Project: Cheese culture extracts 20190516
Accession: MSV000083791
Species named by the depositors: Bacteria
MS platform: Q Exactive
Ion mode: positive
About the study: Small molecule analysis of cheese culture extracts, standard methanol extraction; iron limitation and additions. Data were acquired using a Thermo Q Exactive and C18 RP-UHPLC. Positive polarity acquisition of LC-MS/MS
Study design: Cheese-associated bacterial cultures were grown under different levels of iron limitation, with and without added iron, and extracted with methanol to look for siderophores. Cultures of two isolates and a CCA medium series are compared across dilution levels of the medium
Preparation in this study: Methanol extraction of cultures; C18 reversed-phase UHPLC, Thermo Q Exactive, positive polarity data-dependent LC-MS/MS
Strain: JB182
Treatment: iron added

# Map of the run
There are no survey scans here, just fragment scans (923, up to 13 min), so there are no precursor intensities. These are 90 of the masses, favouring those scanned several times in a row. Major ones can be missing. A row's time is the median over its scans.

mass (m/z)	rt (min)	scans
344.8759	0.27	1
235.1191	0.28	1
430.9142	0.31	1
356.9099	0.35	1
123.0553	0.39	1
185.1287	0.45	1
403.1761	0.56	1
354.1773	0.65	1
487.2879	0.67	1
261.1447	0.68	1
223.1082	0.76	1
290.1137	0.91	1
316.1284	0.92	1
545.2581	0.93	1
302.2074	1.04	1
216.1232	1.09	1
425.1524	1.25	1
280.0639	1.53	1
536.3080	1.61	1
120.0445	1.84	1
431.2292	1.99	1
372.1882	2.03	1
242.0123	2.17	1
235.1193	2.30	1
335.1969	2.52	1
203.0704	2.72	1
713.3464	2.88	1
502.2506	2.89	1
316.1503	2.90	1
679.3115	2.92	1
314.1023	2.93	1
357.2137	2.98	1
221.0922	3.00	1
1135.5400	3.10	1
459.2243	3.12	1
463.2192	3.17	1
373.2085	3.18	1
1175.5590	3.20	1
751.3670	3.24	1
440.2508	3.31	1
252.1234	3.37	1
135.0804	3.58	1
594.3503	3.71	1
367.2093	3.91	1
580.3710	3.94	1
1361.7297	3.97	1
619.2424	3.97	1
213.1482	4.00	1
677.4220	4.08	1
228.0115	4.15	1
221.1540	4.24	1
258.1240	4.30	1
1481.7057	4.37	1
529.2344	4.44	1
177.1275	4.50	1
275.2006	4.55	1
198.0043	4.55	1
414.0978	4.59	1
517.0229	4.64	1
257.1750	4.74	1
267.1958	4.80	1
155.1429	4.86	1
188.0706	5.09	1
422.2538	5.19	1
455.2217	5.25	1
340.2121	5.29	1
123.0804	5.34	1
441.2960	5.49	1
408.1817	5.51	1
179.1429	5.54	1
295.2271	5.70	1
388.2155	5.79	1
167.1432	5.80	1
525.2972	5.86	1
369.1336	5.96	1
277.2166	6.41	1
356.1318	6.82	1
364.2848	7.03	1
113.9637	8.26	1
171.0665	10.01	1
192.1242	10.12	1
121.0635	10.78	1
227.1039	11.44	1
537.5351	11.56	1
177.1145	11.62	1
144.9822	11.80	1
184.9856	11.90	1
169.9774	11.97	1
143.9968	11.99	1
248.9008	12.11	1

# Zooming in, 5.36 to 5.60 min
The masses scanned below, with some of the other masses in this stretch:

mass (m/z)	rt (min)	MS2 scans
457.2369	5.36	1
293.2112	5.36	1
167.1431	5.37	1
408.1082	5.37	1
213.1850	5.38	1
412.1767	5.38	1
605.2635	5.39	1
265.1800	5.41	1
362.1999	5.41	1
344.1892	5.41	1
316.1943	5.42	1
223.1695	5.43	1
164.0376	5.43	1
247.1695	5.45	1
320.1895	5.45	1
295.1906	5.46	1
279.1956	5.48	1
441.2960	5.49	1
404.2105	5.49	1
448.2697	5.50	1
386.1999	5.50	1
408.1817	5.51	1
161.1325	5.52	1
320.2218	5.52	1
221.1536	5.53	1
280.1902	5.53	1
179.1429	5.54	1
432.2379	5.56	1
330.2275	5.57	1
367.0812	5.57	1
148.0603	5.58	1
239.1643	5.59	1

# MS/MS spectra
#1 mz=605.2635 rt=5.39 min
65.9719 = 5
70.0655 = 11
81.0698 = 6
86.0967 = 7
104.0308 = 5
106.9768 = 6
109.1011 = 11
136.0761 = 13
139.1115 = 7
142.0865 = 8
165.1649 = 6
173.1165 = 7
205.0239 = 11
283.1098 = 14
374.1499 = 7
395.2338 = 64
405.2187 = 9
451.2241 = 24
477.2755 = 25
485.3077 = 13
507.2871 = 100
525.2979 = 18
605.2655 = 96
Mass differences fit HPO3 to 525.2979, H3PO4 to 507.2871. Low-mass fragments fit 142.0865 C7H12NO2+, 139.1115 C9H15O+, 136.0761 C8H10NO+, 109.1011 C8H13+, 86.0967 C5H12N+, 81.0698 C6H9+, 70.0655 C4H8N+.

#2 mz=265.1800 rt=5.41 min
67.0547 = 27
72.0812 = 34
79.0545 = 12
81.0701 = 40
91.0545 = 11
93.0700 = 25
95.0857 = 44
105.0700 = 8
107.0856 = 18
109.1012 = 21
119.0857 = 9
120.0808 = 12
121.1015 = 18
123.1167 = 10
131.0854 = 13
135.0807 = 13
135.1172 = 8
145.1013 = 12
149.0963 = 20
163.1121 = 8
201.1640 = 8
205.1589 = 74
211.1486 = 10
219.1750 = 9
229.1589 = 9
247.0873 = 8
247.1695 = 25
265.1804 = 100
Mass differences fit H2O to 247.1695, 2 H2O to 229.1589, 3 H2O to 211.1486, C2H4O2 to 205.1589. Low-mass fragments fit 163.1121 C11H15O+, 149.0963 C10H13O+, 145.1013 C11H13+, 135.1172 C10H15+, 135.0807 C9H11O+, 131.0854 C10H11+, 123.1167 C9H15+, 121.1015 C9H13+, 119.0857 C9H11+, 109.1012 C8H13+, 107.0856 C8H11+, 105.0700 C8H9+, 95.0857 C7H11+, 93.0700 C7H9+, 91.0545 C7H7+, 81.0701 C6H9+, 79.0545 C6H7+, 72.0812 C4H10N+, 67.0547 C5H7+.

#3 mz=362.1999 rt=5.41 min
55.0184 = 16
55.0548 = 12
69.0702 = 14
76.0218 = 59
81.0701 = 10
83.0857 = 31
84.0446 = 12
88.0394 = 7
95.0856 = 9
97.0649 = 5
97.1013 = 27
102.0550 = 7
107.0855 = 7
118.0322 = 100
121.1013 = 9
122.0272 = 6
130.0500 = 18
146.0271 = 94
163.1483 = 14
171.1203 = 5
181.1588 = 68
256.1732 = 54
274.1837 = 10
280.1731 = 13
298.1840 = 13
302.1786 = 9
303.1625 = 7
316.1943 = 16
Likely formula C17H31NO5S ([M+H]+, ion C17H32NO5S+). Likely class: Carboxylic acids and derivatives.
Structure candidates for C17H31NO5S [M+H]+, most likely first:
  CCCCCCCCCC(CC(=O)O)SCC(NC(C)=O)C(=O)O (in silico) 0.11
  CCCCCCCCCC(O)CC(=O)SCC(NC(C)=O)C(=O)O (in silico) 0.07
  none of these 0.82
Peak formulas, by exact mass:
  55.0184 = C3H3O+
  55.0548 = C4H7+
  69.0702 = C5H9+
  76.0218 = C2H6NS+
  81.0701 = C6H9+
  83.0857 = C6H11+
  84.0446 = C4H6NO+
  88.0394 = C3H6NO2+
  95.0856 = C7H11+
  97.0649 = C6H9O+
  97.1013 = C7H13+
  102.0550 = C4H8NO2+
  107.0855 = C8H11+
  118.0322 = C4H8NOS+
  121.1013 = C9H13+
  122.0272 = C3H8NO2S+
  130.0500 = C5H8NO3+
  146.0271 = C5H8NO2S+
  163.1483 = C12H19+
  171.1203 = C10H19S+
  181.1588 = C12H21O+
  256.1732 = C14H26NOS+
  274.1837 = C14H28NO2S+
  280.1731 = C16H26NOS+
  298.1840 = C16H28NO2S+
  302.1786 = C15H28NO3S+
  303.1625 = C15H27O4S+
  316.1943 = C16H30NO3S+

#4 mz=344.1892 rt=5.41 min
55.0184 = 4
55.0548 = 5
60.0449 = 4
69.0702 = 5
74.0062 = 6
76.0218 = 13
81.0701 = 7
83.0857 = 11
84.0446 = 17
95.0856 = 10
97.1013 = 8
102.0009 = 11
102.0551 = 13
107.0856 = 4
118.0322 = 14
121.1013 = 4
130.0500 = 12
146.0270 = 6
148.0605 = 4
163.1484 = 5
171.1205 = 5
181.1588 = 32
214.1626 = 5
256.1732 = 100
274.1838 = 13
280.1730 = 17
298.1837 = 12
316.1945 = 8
Elutes with scan 3, and together they fit one molecule, C17H31NO5S, as [M+H]+ there and [M+H-H2O]+ here. The ion is then C17H30NO4S+.
Peak formulas, by exact mass:
  55.0548 = C4H7+
  69.0702 = C5H9+
  74.0062 = C2H4NS+
  76.0218 = C2H6NS+
  81.0701 = C6H9+
  83.0857 = C6H11+
  84.0446 = C4H6NO+
  95.0856 = C7H11+
  97.1013 = C7H13+
  102.0009 = C3H4NOS+
  102.0551 = C4H8NO2+
  118.0322 = C4H8NOS+
  130.0500 = C5H8NO3+
  146.0270 = C5H8NO2S+
  163.1484 = C12H19+
  171.1205 = C10H19S+
  181.1588 = C12H21O+
  214.1626 = C12H24NS+
  256.1732 = C14H26NOS+
  274.1838 = C14H28NO2S+
  280.1730 = C16H26NOS+
  298.1837 = C16H28NO2S+
  316.1945 = C16H30NO3S+

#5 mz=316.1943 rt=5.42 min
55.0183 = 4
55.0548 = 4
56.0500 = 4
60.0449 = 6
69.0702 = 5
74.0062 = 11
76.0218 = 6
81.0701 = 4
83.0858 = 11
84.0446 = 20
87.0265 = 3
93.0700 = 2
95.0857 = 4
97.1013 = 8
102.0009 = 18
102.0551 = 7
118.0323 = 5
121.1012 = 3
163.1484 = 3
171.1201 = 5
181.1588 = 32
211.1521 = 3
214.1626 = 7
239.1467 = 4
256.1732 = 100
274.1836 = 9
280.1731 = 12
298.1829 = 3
Composition C16H30NO3S+; not identified further.
Peak formulas, by exact mass:
  56.0500 = C3H6N+
  60.0449 = C2H6NO+
  69.0702 = C5H9+
  74.0062 = C2H4NS+
  76.0218 = C2H6NS+
  83.0858 = C6H11+
  84.0446 = C4H6NO+
  97.1013 = C7H13+
  102.0009 = C3H4NOS+
  102.0551 = C4H8NO2+
  118.0323 = C4H8NOS+
  171.1201 = C10H19S+
  181.1588 = C12H21O+
  214.1626 = C12H24NS+
  239.1467 = C14H23OS+
  256.1732 = C14H26NOS+
  274.1836 = C14H28NO2S+
  280.1731 = C16H26NOS+

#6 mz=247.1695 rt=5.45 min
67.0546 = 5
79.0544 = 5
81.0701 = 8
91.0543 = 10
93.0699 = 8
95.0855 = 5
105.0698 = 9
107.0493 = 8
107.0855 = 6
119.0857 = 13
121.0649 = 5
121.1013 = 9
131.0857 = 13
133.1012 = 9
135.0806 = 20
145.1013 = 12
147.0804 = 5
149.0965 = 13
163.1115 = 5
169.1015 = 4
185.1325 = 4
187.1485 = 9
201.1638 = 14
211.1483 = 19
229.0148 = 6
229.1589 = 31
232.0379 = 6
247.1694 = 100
Composition C16H23O2+; not identified further.
Peak formulas, by exact mass:
  67.0546 = C5H7+
  79.0544 = C6H7+
  81.0701 = C6H9+
  91.0543 = C7H7+
  93.0699 = C7H9+
  95.0855 = C7H11+
  105.0698 = C8H9+
  107.0493 = C7H7O+
  107.0855 = C8H11+
  119.0857 = C9H11+
  121.0649 = C8H9O+
  121.1013 = C9H13+
  131.0857 = C10H11+
  133.1012 = C10H13+
  135.0806 = C9H11O+
  145.1013 = C11H13+
  147.0804 = C10H11O+
  149.0965 = C10H13O+
  163.1115 = C11H15O+
  169.1015 = C13H13+
  185.1325 = C14H17+
  187.1485 = C14H19+
  201.1638 = C15H21+
  211.1483 = C16H19+
  229.1589 = C16H21O+
  247.1694 = C16H23O2+ precursor

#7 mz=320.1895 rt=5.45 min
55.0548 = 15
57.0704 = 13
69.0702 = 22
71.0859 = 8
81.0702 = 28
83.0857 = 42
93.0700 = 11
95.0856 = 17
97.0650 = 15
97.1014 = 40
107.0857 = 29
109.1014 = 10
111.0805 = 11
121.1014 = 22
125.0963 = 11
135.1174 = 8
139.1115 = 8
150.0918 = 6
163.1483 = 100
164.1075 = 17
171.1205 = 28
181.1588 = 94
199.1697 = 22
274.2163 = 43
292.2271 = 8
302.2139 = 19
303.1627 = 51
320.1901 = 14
Likely formula C15H29NO4S ([M+H]+, ion C15H30NO4S+). Likely class: Carboxylic acids and derivatives.
Structure candidates for C15H29NO4S [M+H]+, most likely first:
  CCCCCCCCCC(CC(=O)O)SCC(N)C(=O)O (in silico) 0.18
  none of these 0.82
Peak formulas, by exact mass:
  55.0548 = C4H7+
  57.0704 = C4H9+
  69.0702 = C5H9+
  71.0859 = C5H11+
  81.0702 = C6H9+
  83.0857 = C6H11+
  93.0700 = C7H9+
  95.0856 = C7H11+
  97.0650 = C6H9O+
  97.1014 = C7H13+
  107.0857 = C8H11+
  109.1014 = C8H13+
  111.0805 = C7H11O+
  121.1014 = C9H13+
  125.0963 = C8H13O+
  135.1174 = C10H15+
  139.1115 = C9H15O+
  150.0918 = C9H12NO+
  163.1483 = C12H19+
  164.1075 = C10H14NO+
  171.1205 = C10H19S+
  181.1588 = C12H21O+
  199.1697 = C12H23O2+
  303.1627 = C15H27O4S+
  320.1901 = C15H30NO4S+ precursor

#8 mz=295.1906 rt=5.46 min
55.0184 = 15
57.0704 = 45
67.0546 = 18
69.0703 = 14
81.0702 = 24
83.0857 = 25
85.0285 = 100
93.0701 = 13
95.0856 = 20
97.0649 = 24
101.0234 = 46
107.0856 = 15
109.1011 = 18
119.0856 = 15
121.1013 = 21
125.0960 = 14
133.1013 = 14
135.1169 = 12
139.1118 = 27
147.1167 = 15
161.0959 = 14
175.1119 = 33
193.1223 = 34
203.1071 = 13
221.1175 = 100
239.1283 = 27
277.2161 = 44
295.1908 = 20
Composition C17H27O4+; not identified further.
Peak formulas, by exact mass:
  55.0184 = C3H3O+
  57.0704 = C4H9+
  67.0546 = C5H7+
  69.0703 = C5H9+
  81.0702 = C6H9+
  83.0857 = C6H11+
  85.0285 = C4H5O2+
  93.0701 = C7H9+
  95.0856 = C7H11+
  97.0649 = C6H9O+
  101.0234 = C4H5O3+
  107.0856 = C8H11+
  109.1011 = C8H13+
  119.0856 = C9H11+
  121.1013 = C9H13+
  125.0960 = C8H13O+
  133.1013 = C10H13+
  135.1169 = C10H15+
  139.1118 = C9H15O+
  147.1167 = C11H15+
  161.0959 = C11H13O+
  175.1119 = C12H15O+
  193.1223 = C12H17O2+
  221.1175 = C13H17O3+
  239.1283 = C13H19O4+
  295.1908 = C17H27O4+ precursor

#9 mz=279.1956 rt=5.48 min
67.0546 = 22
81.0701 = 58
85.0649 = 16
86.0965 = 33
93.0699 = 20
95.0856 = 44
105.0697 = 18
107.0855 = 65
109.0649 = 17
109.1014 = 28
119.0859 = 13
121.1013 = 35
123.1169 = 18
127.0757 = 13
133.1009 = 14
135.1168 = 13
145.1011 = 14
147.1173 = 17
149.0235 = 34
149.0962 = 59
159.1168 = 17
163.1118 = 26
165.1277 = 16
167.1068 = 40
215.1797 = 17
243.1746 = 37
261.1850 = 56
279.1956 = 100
Mass differences fit H2O to 261.1850, 2 H2O to 243.1746, CH2O2 + H2O to 215.1797. Low-mass fragments fit 165.1277 C11H17O+, 163.1118 C11H15O+, 159.1168 C12H15+, 149.0962 C10H13O+, 147.1173 C11H15+, 145.1011 C11H13+, 135.1168 C10H15+, 133.1009 C10H13+, 127.0757 C7H11O2+, 123.1169 C9H15+, 121.1013 C9H13+, 119.0859 C9H11+, 109.1014 C8H13+, 109.0649 C7H9O+, 107.0855 C8H11+, 105.0697 C8H9+, 95.0856 C7H11+, 93.0699 C7H9+, 86.0965 C5H12N+, 85.0649 C5H9O+, 81.0701 C6H9+, 67.0546 C5H7+.

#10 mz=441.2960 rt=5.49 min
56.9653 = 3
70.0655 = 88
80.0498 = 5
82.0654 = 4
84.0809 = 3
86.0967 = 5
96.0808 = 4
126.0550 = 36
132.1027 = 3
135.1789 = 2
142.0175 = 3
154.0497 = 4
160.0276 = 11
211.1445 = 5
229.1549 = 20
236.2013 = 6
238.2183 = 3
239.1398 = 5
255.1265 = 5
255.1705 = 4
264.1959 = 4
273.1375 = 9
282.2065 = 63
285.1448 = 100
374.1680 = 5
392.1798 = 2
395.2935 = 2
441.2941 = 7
Level 4: C23H40N2O6 | [M+H]+.
Peak formulas, by exact mass:
  70.0655 = C4H8N+
  80.0498 = C5H6N+
  86.0967 = C5H12N+
  126.0550 = C6H8NO2+
  211.1445 = C11H19N2O2+
  229.1549 = C11H21N2O3+
  236.2013 = C15H26NO+
  239.1398 = C12H19N2O3+
  264.1959 = C16H26NO2+
  282.2065 = C16H28NO3+
  285.1448 = C13H21N2O5+
  441.2941 = C23H41N2O6+ precursor

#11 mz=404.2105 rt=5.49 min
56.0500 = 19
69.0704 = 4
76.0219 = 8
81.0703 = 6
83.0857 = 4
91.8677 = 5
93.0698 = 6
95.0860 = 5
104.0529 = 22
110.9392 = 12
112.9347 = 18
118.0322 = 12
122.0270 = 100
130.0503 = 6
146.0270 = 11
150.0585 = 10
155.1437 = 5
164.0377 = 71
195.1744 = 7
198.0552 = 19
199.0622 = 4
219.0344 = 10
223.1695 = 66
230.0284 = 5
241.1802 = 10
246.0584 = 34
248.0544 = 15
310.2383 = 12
Ion formula probably C19H34NO6S+. Likely class: Carboxylic acids and derivatives.
Peak formulas, by exact mass:
  56.0500 = C3H6N+
  76.0219 = C2H6NS+
  81.0703 = C6H9+
  83.0857 = C6H11+
  93.0698 = C7H9+
  95.0860 = C7H11+
  104.0529 = C4H10NS+
  118.0322 = C4H8NOS+
  122.0270 = C3H8NO2S+
  130.0503 = C5H8NO3+
  146.0270 = C5H8NO2S+
  150.0585 = C5H12NO2S+
  155.1437 = C10H19O+
  164.0377 = C5H10NO3S+
  195.1744 = C13H23O+
  198.0552 = C12H8NO2+
  219.0344 = C11H9NO2S+•
  223.1695 = C14H23O2+
  241.1802 = C14H25O3+
  310.2383 = C18H32NO3+

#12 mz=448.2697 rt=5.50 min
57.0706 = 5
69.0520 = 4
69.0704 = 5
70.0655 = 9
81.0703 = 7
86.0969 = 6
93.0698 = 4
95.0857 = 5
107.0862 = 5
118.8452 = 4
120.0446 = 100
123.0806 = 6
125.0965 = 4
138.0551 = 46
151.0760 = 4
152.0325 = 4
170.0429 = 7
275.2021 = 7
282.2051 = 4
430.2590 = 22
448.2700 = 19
Composition C25H38NO6+; not identified further.
Peak formulas, by exact mass:
  57.0706 = C4H9+
  69.0704 = C5H9+
  70.0655 = C4H8N+
  81.0703 = C6H9+
  86.0969 = C5H12N+
  93.0698 = C7H9+
  95.0857 = C7H11+
  107.0862 = C8H11+
  120.0446 = C7H6NO+
  123.0806 = C8H11O+
  125.0965 = C8H13O+
  138.0551 = C7H8NO2+
  151.0760 = C9H11O2+
  430.2590 = C25H36NO5+
  448.2700 = C25H38NO6+ precursor

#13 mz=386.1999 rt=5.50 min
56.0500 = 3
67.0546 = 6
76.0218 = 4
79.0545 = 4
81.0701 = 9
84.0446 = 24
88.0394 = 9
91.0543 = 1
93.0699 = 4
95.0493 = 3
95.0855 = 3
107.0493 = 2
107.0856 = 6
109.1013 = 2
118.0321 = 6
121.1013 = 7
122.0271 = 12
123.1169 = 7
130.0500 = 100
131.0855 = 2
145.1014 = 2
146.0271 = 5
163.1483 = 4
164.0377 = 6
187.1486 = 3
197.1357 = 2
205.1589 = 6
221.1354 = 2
Likely formula C19H31NO5S ([M+H]+, ion C19H32NO5S+). Likely class: Carboxylic acids and derivatives.
Peak formulas, by exact mass:
  67.0546 = C5H7+
  76.0218 = C2H6NS+
  79.0545 = C6H7+
  81.0701 = C6H9+
  84.0446 = C4H6NO+
  88.0394 = C3H6NO2+
  93.0699 = C7H9+
  107.0856 = C8H11+
  118.0321 = C4H8NOS+
  121.1013 = C9H13+
  122.0271 = C3H8NO2S+
  123.1169 = C9H15+
  130.0500 = C5H8NO3+
  146.0271 = C5H8NO2S+
  164.0377 = C5H10NO3S+
  205.1589 = C14H21O+

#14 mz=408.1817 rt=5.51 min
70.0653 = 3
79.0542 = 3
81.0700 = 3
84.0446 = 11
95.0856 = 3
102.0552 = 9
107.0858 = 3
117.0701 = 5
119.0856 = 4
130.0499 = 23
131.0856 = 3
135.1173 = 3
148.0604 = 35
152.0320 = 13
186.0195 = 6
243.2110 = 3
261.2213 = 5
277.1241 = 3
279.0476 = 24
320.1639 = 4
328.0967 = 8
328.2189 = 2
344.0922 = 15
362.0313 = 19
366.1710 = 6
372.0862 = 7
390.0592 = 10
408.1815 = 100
Appears at about the same time as scan 13, and the two masses fit one molecule, C19H31NO5S, as [M+H]+ there and [M+Na]+ here. That would make the ion C19H31NNaO5S+.
Peak formulas, by exact mass:
  70.0653 = C4H8N+
  79.0542 = C6H7+
  81.0700 = C6H9+
  84.0446 = C4H6NO+
  95.0856 = C7H11+
  102.0552 = C4H8NO2+
  107.0858 = C8H11+
  117.0701 = C9H9+
  119.0856 = C9H11+
  130.0499 = C5H8NO3+
  131.0856 = C10H11+
  135.1173 = C10H15+
  148.0604 = C5H10NO4+
  152.0320 = C5H7NNaO3+
  243.2110 = C18H27+
  261.2213 = C18H29O+
  277.1241 = C14H22NaO2S+
  366.1710 = C17H29NNaO4S+
  408.1815 = C19H31NNaO5S+ precursor

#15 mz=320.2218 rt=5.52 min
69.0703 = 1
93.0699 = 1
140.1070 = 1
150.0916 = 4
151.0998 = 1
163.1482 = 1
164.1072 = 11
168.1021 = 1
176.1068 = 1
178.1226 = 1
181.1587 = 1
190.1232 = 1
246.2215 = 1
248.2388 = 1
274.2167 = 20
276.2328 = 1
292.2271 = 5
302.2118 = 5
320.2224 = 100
Likely formula C19H29NO3 ([M+H]+, ion C19H30NO3+).
Structure candidates for C19H29NO3 [M+H]+, most likely first:
  cinnabaramide C, CCCCCCC1C(=O)NC2(CC3C=CCCC3)C(=O)OC12C 0.38
  Iromycin E, CCCC1=C(CC=C(C)CC=CC(C)C)N=C(O)C(C)(O)C1=O 0.20
  CCCC1(O)C(CC=C(C)CC=CC(C)C)=NC(=O)C(C)=C1O 0.04
  none of these 0.38
Peak formulas, by exact mass:
  150.0916 = C9H12NO+
  164.1072 = C10H14NO+
  168.1021 = C9H14NO2+
  176.1068 = C11H14NO+
  246.2215 = C17H28N+
  274.2167 = C18H28NO+
  276.2328 = C18H30NO+
  292.2271 = C18H30NO2+
  302.2118 = C19H28NO2+
  320.2224 = C19H30NO3+ precursor

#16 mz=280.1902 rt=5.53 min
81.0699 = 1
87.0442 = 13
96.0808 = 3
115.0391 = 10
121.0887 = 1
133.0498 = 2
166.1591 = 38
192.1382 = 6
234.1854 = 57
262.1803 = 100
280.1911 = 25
Ion formula probably C16H26NO3+.
Peak formulas, by exact mass:
  87.0442 = C4H7O2+
  115.0391 = C5H7O3+
  166.1591 = C11H20N+
  192.1382 = C12H18NO+
  234.1854 = C15H24NO+
  262.1803 = C16H24NO2+
  280.1911 = C16H26NO3+ precursor

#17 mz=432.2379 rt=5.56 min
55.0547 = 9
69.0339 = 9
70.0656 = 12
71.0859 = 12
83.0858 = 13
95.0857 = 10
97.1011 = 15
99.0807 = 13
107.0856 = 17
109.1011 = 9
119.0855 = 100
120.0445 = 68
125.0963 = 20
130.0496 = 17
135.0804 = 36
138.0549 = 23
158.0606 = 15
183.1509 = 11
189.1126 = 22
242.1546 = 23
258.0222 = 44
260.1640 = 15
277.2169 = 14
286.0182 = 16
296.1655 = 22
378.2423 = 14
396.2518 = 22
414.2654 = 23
Ion formula probably C24H34NO6+.
Peak formulas, by exact mass:
  55.0547 = C4H7+
  69.0339 = C4H5O+
  70.0656 = C4H8N+
  71.0859 = C5H11+
  83.0858 = C6H11+
  95.0857 = C7H11+
  97.1011 = C7H13+
  99.0807 = C6H11O+
  107.0856 = C8H11+
  109.1011 = C8H13+
  119.0855 = C9H11+
  120.0445 = C7H6NO+
  125.0963 = C8H13O+
  130.0496 = C5H8NO3+
  135.0804 = C9H11O+
  138.0549 = C7H8NO2+
  158.0606 = C10H8NO+
  189.1126 = C9H17O4+
  242.1546 = C16H20NO+
  260.1640 = C16H22NO2+
  277.2169 = C18H29O2+
  296.1655 = C19H22NO2+

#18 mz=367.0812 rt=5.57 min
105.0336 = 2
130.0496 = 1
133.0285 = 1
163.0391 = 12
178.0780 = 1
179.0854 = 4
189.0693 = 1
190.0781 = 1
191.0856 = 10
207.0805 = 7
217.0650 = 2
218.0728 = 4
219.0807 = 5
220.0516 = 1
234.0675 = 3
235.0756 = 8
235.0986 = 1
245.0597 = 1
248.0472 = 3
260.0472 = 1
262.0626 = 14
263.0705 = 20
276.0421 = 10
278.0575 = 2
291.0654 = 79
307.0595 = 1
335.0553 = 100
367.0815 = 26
Composition C20H15O7+; not identified further.
Peak formulas, by exact mass:
  163.0391 = C9H7O3+
  191.0856 = C15H11+
  207.0805 = C15H11O+
  219.0807 = C16H11O+
  235.0756 = C16H11O2+
  262.0626 = C17H10O3+•
  263.0705 = C17H11O3+
  291.0654 = C18H11O4+
  335.0553 = C19H11O6+
  367.0815 = C20H15O7+ precursor

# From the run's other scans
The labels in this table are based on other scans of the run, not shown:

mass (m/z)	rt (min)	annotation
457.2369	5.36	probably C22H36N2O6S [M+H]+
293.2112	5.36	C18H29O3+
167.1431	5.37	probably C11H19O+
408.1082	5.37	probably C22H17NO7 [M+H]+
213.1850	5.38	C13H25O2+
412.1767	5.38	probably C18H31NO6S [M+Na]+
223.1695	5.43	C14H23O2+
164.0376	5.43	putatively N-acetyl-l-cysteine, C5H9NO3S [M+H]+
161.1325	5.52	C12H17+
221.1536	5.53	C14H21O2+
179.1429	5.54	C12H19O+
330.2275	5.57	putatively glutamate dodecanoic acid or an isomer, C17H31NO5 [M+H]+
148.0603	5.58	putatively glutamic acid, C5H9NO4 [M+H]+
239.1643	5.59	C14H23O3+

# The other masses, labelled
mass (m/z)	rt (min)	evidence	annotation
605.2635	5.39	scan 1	no label
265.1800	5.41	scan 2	no label
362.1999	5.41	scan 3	probably C17H31NO5S [M+H]+
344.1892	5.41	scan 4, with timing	probably [M+H-H2O]+ of the molecule that gives 362.1999 (C17H31NO5S)
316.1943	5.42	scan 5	C16H30NO3S+
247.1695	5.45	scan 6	C16H23O2+
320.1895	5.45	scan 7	probably C15H29NO4S [M+H]+
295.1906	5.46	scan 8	C17H27O4+
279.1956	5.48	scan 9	no label
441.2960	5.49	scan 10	probably C23H40N2O6 [M+H]+
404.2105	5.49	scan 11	tentatively C19H34NO6S+
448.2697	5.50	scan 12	C25H38NO6+
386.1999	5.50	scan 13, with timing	probably [M+H]+ of the molecule that gives 408.1817 (C19H31NO5S)
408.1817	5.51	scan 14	probably C19H31NO5S [M+Na]+
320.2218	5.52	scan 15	probably C19H29NO3 [M+H]+
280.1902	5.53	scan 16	tentatively C16H26NO3+
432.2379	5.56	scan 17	tentatively C24H34NO6+
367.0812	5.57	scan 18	C20H15O7+

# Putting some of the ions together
- At 5.41 min, 2 masses probably come from one molecule, C17H31NO5S: 362.1999 [M+H]+ and 344.1892 [M+H-H2O]+.
- At 5.51 min, 2 masses probably come from one molecule, C19H31NO5S: 408.1817 [M+Na]+ and 386.1999 [M+H]+.